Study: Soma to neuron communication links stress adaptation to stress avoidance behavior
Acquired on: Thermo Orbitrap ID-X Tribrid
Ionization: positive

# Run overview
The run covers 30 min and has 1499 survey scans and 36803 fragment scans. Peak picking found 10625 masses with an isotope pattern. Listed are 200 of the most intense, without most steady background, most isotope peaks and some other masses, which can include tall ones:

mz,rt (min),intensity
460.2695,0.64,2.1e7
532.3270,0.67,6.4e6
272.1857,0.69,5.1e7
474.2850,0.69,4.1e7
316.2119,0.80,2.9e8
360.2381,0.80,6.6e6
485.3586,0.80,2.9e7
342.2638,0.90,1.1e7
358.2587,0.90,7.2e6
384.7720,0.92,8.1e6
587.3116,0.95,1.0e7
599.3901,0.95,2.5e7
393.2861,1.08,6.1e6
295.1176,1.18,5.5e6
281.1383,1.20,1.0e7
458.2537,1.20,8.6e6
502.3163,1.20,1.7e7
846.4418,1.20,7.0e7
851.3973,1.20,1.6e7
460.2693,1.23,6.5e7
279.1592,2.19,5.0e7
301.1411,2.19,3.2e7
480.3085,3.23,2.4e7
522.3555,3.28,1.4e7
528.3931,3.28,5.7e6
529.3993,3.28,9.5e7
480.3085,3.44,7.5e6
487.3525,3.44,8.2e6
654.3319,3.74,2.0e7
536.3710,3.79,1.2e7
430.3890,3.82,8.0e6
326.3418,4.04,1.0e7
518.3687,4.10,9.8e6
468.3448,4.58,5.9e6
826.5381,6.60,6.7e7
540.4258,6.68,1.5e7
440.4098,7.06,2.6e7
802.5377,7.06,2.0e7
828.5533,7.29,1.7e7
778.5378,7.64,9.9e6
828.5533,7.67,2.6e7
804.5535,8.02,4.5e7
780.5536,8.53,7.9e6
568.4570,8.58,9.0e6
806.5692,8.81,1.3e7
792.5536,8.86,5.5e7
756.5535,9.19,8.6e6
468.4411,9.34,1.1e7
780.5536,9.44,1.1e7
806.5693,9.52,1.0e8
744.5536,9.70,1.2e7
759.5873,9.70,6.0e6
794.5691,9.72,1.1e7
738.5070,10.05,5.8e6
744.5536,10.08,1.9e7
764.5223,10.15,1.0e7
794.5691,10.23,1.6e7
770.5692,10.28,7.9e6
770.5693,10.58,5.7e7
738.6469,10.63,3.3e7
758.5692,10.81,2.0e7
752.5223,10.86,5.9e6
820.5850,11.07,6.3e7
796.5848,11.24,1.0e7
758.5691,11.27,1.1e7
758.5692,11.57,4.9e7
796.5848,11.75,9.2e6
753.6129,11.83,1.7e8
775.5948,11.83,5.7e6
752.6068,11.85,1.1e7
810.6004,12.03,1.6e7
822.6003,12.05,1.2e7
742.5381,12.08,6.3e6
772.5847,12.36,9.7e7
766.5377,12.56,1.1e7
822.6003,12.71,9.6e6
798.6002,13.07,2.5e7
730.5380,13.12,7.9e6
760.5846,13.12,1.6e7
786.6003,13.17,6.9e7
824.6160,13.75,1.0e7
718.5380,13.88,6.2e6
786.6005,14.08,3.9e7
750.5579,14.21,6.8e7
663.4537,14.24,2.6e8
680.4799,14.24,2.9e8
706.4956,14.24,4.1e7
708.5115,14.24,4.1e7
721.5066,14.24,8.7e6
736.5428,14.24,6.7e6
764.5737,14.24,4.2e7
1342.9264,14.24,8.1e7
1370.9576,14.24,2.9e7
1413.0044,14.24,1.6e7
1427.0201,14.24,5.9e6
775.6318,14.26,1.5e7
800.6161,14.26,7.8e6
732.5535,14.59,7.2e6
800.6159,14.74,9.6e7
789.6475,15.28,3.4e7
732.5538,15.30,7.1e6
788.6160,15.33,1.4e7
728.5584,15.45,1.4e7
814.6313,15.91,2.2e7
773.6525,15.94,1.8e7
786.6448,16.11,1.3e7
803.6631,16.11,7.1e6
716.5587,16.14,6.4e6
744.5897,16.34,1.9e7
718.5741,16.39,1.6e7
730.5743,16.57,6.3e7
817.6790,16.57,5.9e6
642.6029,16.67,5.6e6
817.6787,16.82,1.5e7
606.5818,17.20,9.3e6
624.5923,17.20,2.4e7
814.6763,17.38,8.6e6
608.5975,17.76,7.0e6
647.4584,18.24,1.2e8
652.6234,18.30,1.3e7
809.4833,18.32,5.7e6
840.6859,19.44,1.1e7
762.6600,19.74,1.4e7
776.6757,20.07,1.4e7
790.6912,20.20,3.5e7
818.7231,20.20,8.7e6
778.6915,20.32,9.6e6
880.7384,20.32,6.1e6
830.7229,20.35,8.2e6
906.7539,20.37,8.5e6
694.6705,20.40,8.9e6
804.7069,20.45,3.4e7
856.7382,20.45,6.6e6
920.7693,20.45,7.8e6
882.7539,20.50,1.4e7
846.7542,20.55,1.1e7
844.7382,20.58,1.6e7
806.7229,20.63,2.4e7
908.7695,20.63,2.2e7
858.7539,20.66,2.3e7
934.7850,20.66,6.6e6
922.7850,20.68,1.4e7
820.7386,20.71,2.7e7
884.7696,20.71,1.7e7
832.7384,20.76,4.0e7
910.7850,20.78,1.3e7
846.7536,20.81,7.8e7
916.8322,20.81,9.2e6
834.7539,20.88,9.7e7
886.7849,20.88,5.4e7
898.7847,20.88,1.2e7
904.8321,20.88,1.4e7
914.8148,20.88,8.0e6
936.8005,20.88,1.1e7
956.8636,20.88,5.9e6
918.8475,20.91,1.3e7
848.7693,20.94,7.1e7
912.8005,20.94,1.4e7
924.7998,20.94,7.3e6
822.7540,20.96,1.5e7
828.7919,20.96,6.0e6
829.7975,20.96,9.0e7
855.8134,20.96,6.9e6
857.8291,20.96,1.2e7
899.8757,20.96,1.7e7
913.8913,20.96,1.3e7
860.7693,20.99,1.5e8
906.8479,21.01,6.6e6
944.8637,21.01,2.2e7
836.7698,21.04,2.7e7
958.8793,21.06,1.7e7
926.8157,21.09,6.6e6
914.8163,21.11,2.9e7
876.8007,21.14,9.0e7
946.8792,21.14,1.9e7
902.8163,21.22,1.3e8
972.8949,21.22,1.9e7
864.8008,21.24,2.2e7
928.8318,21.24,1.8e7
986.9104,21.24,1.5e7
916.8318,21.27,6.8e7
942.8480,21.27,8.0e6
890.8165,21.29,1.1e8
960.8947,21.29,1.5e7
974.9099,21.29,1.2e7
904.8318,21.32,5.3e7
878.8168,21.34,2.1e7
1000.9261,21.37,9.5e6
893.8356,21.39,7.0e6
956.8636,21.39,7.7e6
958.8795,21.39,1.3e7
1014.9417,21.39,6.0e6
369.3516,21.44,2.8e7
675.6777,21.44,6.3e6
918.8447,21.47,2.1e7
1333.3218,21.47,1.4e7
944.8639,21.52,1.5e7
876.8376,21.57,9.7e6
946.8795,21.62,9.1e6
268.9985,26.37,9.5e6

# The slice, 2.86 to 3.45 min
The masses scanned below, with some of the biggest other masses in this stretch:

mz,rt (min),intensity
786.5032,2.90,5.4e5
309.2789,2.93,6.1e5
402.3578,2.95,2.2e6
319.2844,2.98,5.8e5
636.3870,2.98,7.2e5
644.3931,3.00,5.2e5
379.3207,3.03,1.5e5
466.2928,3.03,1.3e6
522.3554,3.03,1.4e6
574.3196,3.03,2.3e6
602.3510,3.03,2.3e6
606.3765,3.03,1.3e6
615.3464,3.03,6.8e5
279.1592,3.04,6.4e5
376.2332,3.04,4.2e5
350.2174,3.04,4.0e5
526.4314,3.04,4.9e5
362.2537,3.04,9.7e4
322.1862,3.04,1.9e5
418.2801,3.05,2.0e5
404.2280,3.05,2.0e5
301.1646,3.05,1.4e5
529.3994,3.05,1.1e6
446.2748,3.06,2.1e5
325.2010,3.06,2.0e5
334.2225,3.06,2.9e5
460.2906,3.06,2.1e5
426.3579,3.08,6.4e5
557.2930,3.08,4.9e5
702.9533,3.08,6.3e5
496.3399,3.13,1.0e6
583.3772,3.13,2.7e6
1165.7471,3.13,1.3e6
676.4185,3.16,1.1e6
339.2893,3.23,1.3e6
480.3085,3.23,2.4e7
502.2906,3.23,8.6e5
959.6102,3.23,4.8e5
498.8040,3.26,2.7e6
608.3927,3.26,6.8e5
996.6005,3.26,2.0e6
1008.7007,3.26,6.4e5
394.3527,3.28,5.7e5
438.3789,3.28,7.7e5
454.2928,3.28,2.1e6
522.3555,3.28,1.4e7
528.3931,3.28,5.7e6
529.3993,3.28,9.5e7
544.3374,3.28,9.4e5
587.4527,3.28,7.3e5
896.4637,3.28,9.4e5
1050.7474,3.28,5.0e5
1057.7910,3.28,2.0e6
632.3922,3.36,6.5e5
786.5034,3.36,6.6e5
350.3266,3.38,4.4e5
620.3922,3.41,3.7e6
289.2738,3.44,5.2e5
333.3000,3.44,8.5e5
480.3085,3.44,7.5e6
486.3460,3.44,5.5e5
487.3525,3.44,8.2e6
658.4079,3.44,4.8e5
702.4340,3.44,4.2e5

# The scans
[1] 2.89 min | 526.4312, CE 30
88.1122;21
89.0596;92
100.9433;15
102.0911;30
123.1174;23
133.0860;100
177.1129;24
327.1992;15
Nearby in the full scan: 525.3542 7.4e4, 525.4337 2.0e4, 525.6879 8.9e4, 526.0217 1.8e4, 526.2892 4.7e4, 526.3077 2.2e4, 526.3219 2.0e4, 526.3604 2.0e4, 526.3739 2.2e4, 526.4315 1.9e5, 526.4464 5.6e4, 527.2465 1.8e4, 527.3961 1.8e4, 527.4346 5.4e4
Composition C27H60NO8+; not identified further. Likely class: Organooxygen compounds.
Peak formulas, by exact mass: 123.1174: C9H15+

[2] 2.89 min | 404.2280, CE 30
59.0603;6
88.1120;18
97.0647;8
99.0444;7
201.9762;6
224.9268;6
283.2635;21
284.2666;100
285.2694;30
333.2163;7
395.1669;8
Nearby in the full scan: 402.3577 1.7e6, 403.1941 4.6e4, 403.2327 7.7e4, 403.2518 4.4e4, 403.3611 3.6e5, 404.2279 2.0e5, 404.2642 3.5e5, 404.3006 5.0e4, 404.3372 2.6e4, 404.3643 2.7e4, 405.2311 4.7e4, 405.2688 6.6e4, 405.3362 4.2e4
By mass alone: 97.0647 C6H9O+, 88.1120 C5H14N+, 59.0603 C2H7N2+. The spectrum may be mixed.

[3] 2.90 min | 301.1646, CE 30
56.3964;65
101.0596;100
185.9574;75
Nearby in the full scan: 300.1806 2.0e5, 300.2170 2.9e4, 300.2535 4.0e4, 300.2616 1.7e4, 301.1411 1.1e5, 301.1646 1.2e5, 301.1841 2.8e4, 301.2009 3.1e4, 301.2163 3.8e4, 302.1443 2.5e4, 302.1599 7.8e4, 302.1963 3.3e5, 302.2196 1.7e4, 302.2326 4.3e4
Composition C15H25O6+; not identified further. Another ion of the same compound would help confirm this. The spectrum may be mixed.

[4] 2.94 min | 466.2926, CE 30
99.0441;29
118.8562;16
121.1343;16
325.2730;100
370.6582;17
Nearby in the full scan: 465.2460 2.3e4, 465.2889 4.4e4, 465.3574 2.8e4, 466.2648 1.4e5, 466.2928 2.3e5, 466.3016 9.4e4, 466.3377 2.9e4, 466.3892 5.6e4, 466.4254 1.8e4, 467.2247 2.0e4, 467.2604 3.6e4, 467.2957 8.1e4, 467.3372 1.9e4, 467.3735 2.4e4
Composition C22H45NO7P+; not identified further. Likely class: Glycerophospholipids.
Peak formulas, by exact mass: 325.2730: C20H37O3+ | 99.0441: C5H7O2+

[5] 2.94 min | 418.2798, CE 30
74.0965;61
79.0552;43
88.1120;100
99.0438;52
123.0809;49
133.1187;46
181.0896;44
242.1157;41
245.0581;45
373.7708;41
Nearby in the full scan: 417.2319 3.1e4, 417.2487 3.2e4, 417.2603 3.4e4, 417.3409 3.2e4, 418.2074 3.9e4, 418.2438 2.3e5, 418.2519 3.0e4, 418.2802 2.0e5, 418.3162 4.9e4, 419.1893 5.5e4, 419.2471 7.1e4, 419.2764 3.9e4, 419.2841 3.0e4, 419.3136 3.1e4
Tentative composition C21H40NO7+. This scan alone may not settle the call. The spectrum may be mixed.
Peak formulas, by exact mass: 123.0809: C8H11O+ | 99.0438: C5H7O2+ | 88.1120: C5H14N+ | 74.0965: C4H12N+

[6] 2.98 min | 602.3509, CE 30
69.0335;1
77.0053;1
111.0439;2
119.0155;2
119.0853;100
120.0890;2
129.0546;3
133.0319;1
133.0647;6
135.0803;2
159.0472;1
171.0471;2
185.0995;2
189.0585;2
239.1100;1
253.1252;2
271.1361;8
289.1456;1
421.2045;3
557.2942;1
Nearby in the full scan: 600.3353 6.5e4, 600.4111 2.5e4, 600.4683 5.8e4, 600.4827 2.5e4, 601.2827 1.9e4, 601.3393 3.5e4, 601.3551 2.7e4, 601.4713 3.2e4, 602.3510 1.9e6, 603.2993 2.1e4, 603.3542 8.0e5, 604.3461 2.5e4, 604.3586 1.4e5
Ranked ion formulas (unconfirmed): C34H52NO6S+, score 0.79. Under C34H52NO6S+: peaks explained: 271.1361 C14H23O3S+, 133.0647 C9H9O+, 119.0853 C9H11+.

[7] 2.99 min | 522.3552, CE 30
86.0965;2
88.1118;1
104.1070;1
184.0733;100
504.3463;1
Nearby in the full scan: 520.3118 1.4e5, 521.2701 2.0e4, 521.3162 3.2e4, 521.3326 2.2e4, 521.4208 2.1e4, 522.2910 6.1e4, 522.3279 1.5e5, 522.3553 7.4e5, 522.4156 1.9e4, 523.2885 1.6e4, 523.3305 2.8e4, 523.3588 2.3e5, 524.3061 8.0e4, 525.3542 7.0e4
Composition C26H53NO7P+; not identified further. Likely class: Glycerophospholipids.
Peak formulas, by exact mass: 184.0733: C5H15NO4P+

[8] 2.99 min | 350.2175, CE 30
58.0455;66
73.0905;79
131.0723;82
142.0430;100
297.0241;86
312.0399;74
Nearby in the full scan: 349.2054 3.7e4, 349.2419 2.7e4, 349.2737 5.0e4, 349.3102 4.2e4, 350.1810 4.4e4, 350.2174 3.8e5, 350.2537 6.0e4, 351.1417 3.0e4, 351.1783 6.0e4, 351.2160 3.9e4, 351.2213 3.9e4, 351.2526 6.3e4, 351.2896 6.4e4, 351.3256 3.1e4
Tentative composition C16H32NO7+. This scan alone may not settle the call. Some main peaks are unassigned, so the spectrum may be mixed.

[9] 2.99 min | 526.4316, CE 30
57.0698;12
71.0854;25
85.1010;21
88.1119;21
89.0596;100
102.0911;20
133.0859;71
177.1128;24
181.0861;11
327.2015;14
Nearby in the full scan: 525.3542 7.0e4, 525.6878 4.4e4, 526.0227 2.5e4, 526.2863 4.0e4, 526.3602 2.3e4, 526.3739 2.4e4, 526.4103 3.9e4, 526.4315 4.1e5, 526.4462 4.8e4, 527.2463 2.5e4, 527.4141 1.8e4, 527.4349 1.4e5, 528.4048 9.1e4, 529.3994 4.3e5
Composition C27H60NO8+; not identified further. Likely class: Organooxygen compounds.
Peak formulas, by exact mass: 327.2015: C14H31O8+ | 181.0861: C10H13O3+ | 85.1010: C6H13+ | 71.0854: C5H11+ | 57.0698: C4H9+

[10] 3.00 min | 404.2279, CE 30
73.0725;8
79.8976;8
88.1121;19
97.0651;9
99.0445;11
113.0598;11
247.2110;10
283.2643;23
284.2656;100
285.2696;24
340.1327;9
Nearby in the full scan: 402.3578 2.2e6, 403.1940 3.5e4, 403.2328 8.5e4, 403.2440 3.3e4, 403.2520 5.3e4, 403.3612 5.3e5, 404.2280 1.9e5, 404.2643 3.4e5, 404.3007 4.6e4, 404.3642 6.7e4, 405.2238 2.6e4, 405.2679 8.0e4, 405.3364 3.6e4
By mass alone: 113.0598 C6H9O2+, 97.0651 C6H9O+, 88.1121 C5H14N+. The spectrum may be mixed.

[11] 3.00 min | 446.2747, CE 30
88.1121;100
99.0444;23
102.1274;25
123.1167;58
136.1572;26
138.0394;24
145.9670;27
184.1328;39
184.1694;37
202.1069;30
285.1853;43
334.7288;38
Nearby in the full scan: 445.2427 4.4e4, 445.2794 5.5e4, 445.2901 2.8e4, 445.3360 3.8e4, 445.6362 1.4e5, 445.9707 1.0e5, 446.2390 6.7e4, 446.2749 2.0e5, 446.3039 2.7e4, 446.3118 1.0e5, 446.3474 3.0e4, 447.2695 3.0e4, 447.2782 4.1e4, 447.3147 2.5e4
Ranked ion formulas (unconfirmed): C22H40NO8+, score 0.89. Under C22H40NO8+: fragment formulas: 285.1853 C19H25O2+, 202.1069 C9H16NO4+, 184.1694 C11H22NO+, 184.1328 C10H18NO2+, 123.1167 C9H15+, 99.0444 C5H7O2+. The spectrum may be mixed.

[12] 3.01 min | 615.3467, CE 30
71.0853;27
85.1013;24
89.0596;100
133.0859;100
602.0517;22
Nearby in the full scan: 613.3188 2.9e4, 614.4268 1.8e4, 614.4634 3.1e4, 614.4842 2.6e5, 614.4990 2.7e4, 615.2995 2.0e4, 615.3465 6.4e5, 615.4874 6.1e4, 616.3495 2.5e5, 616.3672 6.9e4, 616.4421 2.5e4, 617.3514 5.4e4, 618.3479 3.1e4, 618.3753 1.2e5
By mass alone: 133.0859 C6H13O3+, 89.0596 C4H9O2+, 85.1013 C6H13+, 71.0853 C5H11+. Possible markers: 133.0859 (polyethylene glycol unit), 89.0596 (polyethylene glycol unit).

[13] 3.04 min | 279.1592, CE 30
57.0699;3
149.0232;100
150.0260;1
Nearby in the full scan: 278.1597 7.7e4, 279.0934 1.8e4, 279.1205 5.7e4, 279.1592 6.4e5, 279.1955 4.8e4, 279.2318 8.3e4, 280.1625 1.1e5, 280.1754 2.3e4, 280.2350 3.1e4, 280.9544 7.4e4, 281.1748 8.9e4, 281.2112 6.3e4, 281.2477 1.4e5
Tentatively Dibutyl phthalate, CCCCOC(=O)c1ccccc1C(=O)OCCCC or a related isomer (C16H22O4, [M+H]+). Likely class: Benzene and substituted derivatives.
Peak formulas, by exact mass: 149.0232: C8H5O3+

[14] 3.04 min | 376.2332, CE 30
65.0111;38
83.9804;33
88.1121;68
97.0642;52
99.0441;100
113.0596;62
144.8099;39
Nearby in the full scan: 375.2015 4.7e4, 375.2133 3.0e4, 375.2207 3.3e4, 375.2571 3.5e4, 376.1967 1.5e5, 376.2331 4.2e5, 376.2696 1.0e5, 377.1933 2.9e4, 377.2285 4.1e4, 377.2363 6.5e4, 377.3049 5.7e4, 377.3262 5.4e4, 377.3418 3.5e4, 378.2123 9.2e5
Tentative composition C18H34NO7+.
Peak formulas, by exact mass: 113.0596: C6H9O2+ | 99.0441: C5H7O2+ | 97.0642: C6H9O+ | 88.1121: C5H14N+

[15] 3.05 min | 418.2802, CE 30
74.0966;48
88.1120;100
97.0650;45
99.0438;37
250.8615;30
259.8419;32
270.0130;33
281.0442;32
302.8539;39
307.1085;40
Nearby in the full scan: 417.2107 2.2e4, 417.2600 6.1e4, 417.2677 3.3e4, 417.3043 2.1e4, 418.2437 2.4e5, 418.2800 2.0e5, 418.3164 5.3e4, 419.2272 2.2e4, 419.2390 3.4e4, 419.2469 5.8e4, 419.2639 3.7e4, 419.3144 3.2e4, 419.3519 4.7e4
Tentative composition C21H40NO7+. This scan alone may not settle the call. The spectrum may be mixed.
Peak formulas, by exact mass: 99.0438: C5H7O2+ | 97.0650: C6H9O+ | 88.1120: C5H14N+ | 74.0966: C4H12N+

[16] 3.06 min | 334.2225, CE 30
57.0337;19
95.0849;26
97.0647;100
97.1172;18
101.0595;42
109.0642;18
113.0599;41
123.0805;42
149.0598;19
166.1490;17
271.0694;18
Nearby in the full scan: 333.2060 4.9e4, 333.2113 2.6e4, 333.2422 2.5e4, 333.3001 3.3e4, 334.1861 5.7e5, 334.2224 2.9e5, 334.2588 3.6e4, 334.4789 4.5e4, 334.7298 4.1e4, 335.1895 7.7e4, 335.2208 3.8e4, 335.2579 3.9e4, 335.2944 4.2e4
Composition C16H32NO6+; not identified further. This scan alone may not settle the call. The spectrum may be mixed.
Peak formulas, by exact mass: 149.0598: C9H9O2+ | 123.0805: C8H11O+ | 113.0599: C6H9O2+ | 109.0642: C7H9O+ | 101.0595: C5H9O2+ | 97.0647: C6H9O+ | 95.0849: C7H11+ | 57.0337: C3H5O+

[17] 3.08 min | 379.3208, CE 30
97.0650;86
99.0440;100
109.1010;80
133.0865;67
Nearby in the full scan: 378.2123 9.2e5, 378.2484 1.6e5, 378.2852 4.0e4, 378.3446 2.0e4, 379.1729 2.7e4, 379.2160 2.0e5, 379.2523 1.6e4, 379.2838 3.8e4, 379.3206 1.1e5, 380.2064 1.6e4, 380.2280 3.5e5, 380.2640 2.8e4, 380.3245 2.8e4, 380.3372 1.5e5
Composition C24H43O3+; not identified further.
Peak formulas, by exact mass: 109.1010: C8H13+ | 99.0440: C5H7O2+ | 97.0650: C6H9O+

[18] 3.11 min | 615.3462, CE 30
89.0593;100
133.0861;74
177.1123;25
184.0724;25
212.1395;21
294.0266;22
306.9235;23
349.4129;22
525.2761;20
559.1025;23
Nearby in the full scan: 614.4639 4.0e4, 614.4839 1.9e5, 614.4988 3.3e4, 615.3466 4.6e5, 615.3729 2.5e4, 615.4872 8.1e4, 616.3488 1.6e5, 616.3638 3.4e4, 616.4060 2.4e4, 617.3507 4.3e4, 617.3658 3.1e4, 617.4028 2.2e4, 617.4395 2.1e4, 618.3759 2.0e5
By mass alone: 133.0861 C6H13O3+, 89.0593 C4H9O2+. Possible markers: 133.0861 (polyethylene glycol unit), 89.0593 (polyethylene glycol unit).

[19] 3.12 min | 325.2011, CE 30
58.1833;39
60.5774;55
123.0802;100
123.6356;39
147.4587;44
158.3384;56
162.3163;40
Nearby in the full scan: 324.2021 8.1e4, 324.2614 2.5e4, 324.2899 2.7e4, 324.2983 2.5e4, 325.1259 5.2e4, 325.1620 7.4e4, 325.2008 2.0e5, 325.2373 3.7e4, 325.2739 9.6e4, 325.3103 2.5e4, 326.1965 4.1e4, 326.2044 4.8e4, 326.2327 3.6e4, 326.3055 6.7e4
Composition C18H29O5+; not identified further. This scan alone may not settle the call. Some main peaks are unassigned, so the spectrum may be mixed. The spectrum may be mixed.

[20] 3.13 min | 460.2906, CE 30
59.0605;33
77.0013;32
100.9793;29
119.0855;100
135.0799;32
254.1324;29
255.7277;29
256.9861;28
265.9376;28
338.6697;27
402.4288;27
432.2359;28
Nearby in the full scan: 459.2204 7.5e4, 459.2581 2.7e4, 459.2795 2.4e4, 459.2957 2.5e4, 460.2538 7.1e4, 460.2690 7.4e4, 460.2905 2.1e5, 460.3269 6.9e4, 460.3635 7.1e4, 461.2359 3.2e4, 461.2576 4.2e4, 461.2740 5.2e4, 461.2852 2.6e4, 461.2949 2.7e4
Tentative composition C23H42NO8+. This spectrum alone may not be enough to confirm it. Some main peaks are unassigned, so the spectrum may be mixed. The spectrum may be mixed.

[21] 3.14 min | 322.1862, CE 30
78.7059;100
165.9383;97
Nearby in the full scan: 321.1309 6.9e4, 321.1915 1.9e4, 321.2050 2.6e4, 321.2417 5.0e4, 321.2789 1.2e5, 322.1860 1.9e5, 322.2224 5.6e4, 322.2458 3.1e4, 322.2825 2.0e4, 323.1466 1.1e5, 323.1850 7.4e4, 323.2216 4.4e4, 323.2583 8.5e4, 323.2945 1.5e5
Tentative composition C14H28NO7+. This scan alone may not settle the call. Some main peaks are unassigned, so the spectrum may be mixed.

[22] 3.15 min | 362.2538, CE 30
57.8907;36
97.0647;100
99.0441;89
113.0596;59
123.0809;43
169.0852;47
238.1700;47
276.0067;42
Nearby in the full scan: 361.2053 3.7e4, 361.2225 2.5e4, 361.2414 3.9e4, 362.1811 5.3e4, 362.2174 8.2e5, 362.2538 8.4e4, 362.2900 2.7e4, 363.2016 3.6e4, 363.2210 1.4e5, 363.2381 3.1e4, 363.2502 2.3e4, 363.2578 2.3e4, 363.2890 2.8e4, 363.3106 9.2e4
Tentative composition C18H36NO6+. Another ion of the same compound would help confirm this. The spectrum may be mixed.
Peak formulas, by exact mass: 169.0852: C9H13O3+ | 123.0809: C8H11O+ | 113.0596: C6H9O2+ | 99.0441: C5H7O2+ | 97.0647: C6H9O+

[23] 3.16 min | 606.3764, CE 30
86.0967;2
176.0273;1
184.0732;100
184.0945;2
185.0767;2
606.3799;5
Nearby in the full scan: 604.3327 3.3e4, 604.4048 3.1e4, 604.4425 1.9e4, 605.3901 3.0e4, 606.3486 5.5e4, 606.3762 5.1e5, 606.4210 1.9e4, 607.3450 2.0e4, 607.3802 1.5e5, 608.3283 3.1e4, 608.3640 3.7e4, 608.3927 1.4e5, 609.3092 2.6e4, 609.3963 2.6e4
Tentatively the lipid PC 22:2;O (C30H56NO9P, [M+H]+).
Peak formulas, by exact mass: 606.3799: C30H57NO9P+ precursor | 184.0732: C5H15NO4P+

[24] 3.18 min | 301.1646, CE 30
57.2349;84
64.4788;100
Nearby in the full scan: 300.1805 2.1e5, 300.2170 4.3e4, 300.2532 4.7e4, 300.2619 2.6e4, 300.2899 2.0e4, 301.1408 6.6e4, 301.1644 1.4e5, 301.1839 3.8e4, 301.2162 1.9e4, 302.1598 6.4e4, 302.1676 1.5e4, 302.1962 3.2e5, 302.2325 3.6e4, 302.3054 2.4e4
Composition C15H25O6+; not identified further. Another ion of the same compound would help confirm this. Some main peaks are unassigned, so the spectrum may be mixed.

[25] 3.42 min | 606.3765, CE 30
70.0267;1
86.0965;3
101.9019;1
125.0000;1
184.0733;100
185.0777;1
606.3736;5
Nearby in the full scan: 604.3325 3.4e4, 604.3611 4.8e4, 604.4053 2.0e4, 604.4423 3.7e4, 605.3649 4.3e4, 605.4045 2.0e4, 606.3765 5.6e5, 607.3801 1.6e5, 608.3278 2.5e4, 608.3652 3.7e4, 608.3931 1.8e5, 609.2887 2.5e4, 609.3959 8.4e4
Tentatively the lipid PC 22:2;O (C30H56NO9P, [M+H]+).
Peak formulas, by exact mass: 606.3736: C30H57NO9P+ precursor | 184.0733: C5H15NO4P+

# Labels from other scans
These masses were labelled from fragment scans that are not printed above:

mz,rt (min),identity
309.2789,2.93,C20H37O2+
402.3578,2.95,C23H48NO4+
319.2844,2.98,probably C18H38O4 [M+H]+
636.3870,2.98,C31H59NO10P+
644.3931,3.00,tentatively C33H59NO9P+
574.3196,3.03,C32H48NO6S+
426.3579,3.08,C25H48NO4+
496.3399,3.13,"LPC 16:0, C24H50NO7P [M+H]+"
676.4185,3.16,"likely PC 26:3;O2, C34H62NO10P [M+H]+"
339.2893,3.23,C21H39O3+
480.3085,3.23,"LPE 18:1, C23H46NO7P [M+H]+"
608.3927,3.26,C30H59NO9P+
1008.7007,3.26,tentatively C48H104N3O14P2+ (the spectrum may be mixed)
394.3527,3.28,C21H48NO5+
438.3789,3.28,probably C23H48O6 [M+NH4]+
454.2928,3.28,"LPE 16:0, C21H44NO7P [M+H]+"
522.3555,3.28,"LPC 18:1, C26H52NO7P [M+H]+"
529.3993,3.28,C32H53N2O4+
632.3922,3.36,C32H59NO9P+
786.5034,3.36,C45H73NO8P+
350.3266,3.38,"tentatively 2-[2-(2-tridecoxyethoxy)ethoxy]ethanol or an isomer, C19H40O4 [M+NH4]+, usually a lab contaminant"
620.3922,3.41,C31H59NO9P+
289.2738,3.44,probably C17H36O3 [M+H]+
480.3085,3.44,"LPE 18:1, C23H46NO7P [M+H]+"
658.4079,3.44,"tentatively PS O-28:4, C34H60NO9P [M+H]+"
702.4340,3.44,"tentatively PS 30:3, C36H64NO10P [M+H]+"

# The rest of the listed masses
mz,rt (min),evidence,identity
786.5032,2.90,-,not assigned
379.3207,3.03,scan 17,C24H43O3+
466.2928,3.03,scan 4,C22H45NO7P+
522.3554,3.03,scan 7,C26H53NO7P+
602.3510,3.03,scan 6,not assigned
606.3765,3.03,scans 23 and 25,"tentatively PC 22:2;O, C30H56NO9P [M+H]+"
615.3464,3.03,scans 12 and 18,not assigned
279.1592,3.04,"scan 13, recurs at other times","tentatively Dibutyl phthalate or an isomer, C16H22O4 [M+H]+, usually a lab contaminant (perhaps background, or a peak's tail)"
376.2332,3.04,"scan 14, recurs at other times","tentatively C18H34NO7+ (perhaps background, or a peak's tail)"
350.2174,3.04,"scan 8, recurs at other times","tentatively C16H32NO7+ (the spectrum may be mixed) (perhaps background, or a peak's tail)"
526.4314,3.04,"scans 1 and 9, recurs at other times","C27H60NO8+ (perhaps background, or a peak's tail)"
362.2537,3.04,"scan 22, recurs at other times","tentatively C18H36NO6+ (the spectrum may be mixed) (perhaps background, or a peak's tail)"
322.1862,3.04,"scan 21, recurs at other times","tentatively C14H28NO7+ (the spectrum may be mixed) (perhaps background, or a peak's tail)"
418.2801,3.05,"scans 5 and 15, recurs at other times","tentatively C21H40NO7+ (the spectrum may be mixed) (perhaps background, or a peak's tail)"
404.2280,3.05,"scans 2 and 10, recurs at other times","not assigned (perhaps background, or a peak's tail)"
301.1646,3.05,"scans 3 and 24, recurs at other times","probably C15H25O6+ (the spectrum may be mixed) (perhaps background, or a peak's tail)"
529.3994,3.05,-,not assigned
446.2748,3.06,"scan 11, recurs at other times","not assigned (perhaps background, or a peak's tail)"
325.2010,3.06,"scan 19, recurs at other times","probably C18H29O5+ (the spectrum may be mixed) (perhaps background, or a peak's tail)"
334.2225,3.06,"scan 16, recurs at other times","probably C16H32NO6+ (the spectrum may be mixed) (perhaps background, or a peak's tail)"
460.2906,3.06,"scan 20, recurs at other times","tentatively C23H42NO8+ (the spectrum may be mixed) (perhaps background, or a peak's tail)"
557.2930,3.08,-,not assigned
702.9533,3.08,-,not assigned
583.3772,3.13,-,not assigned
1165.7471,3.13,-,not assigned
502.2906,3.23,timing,probably [M+Na]+ of the molecule that gives 480.3085 (LPE 18:1)
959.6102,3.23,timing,probably [2M+H]+ of the molecule that gives 480.3085 (LPE 18:1)
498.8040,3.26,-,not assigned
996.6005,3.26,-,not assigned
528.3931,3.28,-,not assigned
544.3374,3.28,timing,probably [M+Na]+ of the molecule that gives 522.3555 (LPC 18:1)
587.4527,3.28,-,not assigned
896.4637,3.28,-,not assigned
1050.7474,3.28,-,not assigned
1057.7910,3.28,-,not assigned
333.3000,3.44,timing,"probably [M+H]+ of the molecule that gives 350.3266 (tentatively 2-[2-(2-tridecoxyethoxy)ethoxy]ethanol or an isomer), usually a lab contaminant"
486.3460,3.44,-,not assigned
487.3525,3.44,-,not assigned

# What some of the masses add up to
- At 3.23 min, 3 masses probably come from one molecule, LPE 18:1 (C23H46NO7P): 480.3085 [M+H]+, 502.2906 [M+Na]+ and 959.6102 [2M+H]+.
- At 3.28 min, 2 masses probably come from one molecule, LPC 18:1 (C26H52NO7P): 522.3555 [M+H]+ and 544.3374 [M+Na]+.
- At 3.38 min, 2 masses probably come from one molecule, tentatively 2-[2-(2-tridecoxyethoxy)ethoxy]ethanol or an isomer (C19H40O4), usually a lab contaminant: 350.3266 [M+NH4]+ and 333.3000 [M+H]+.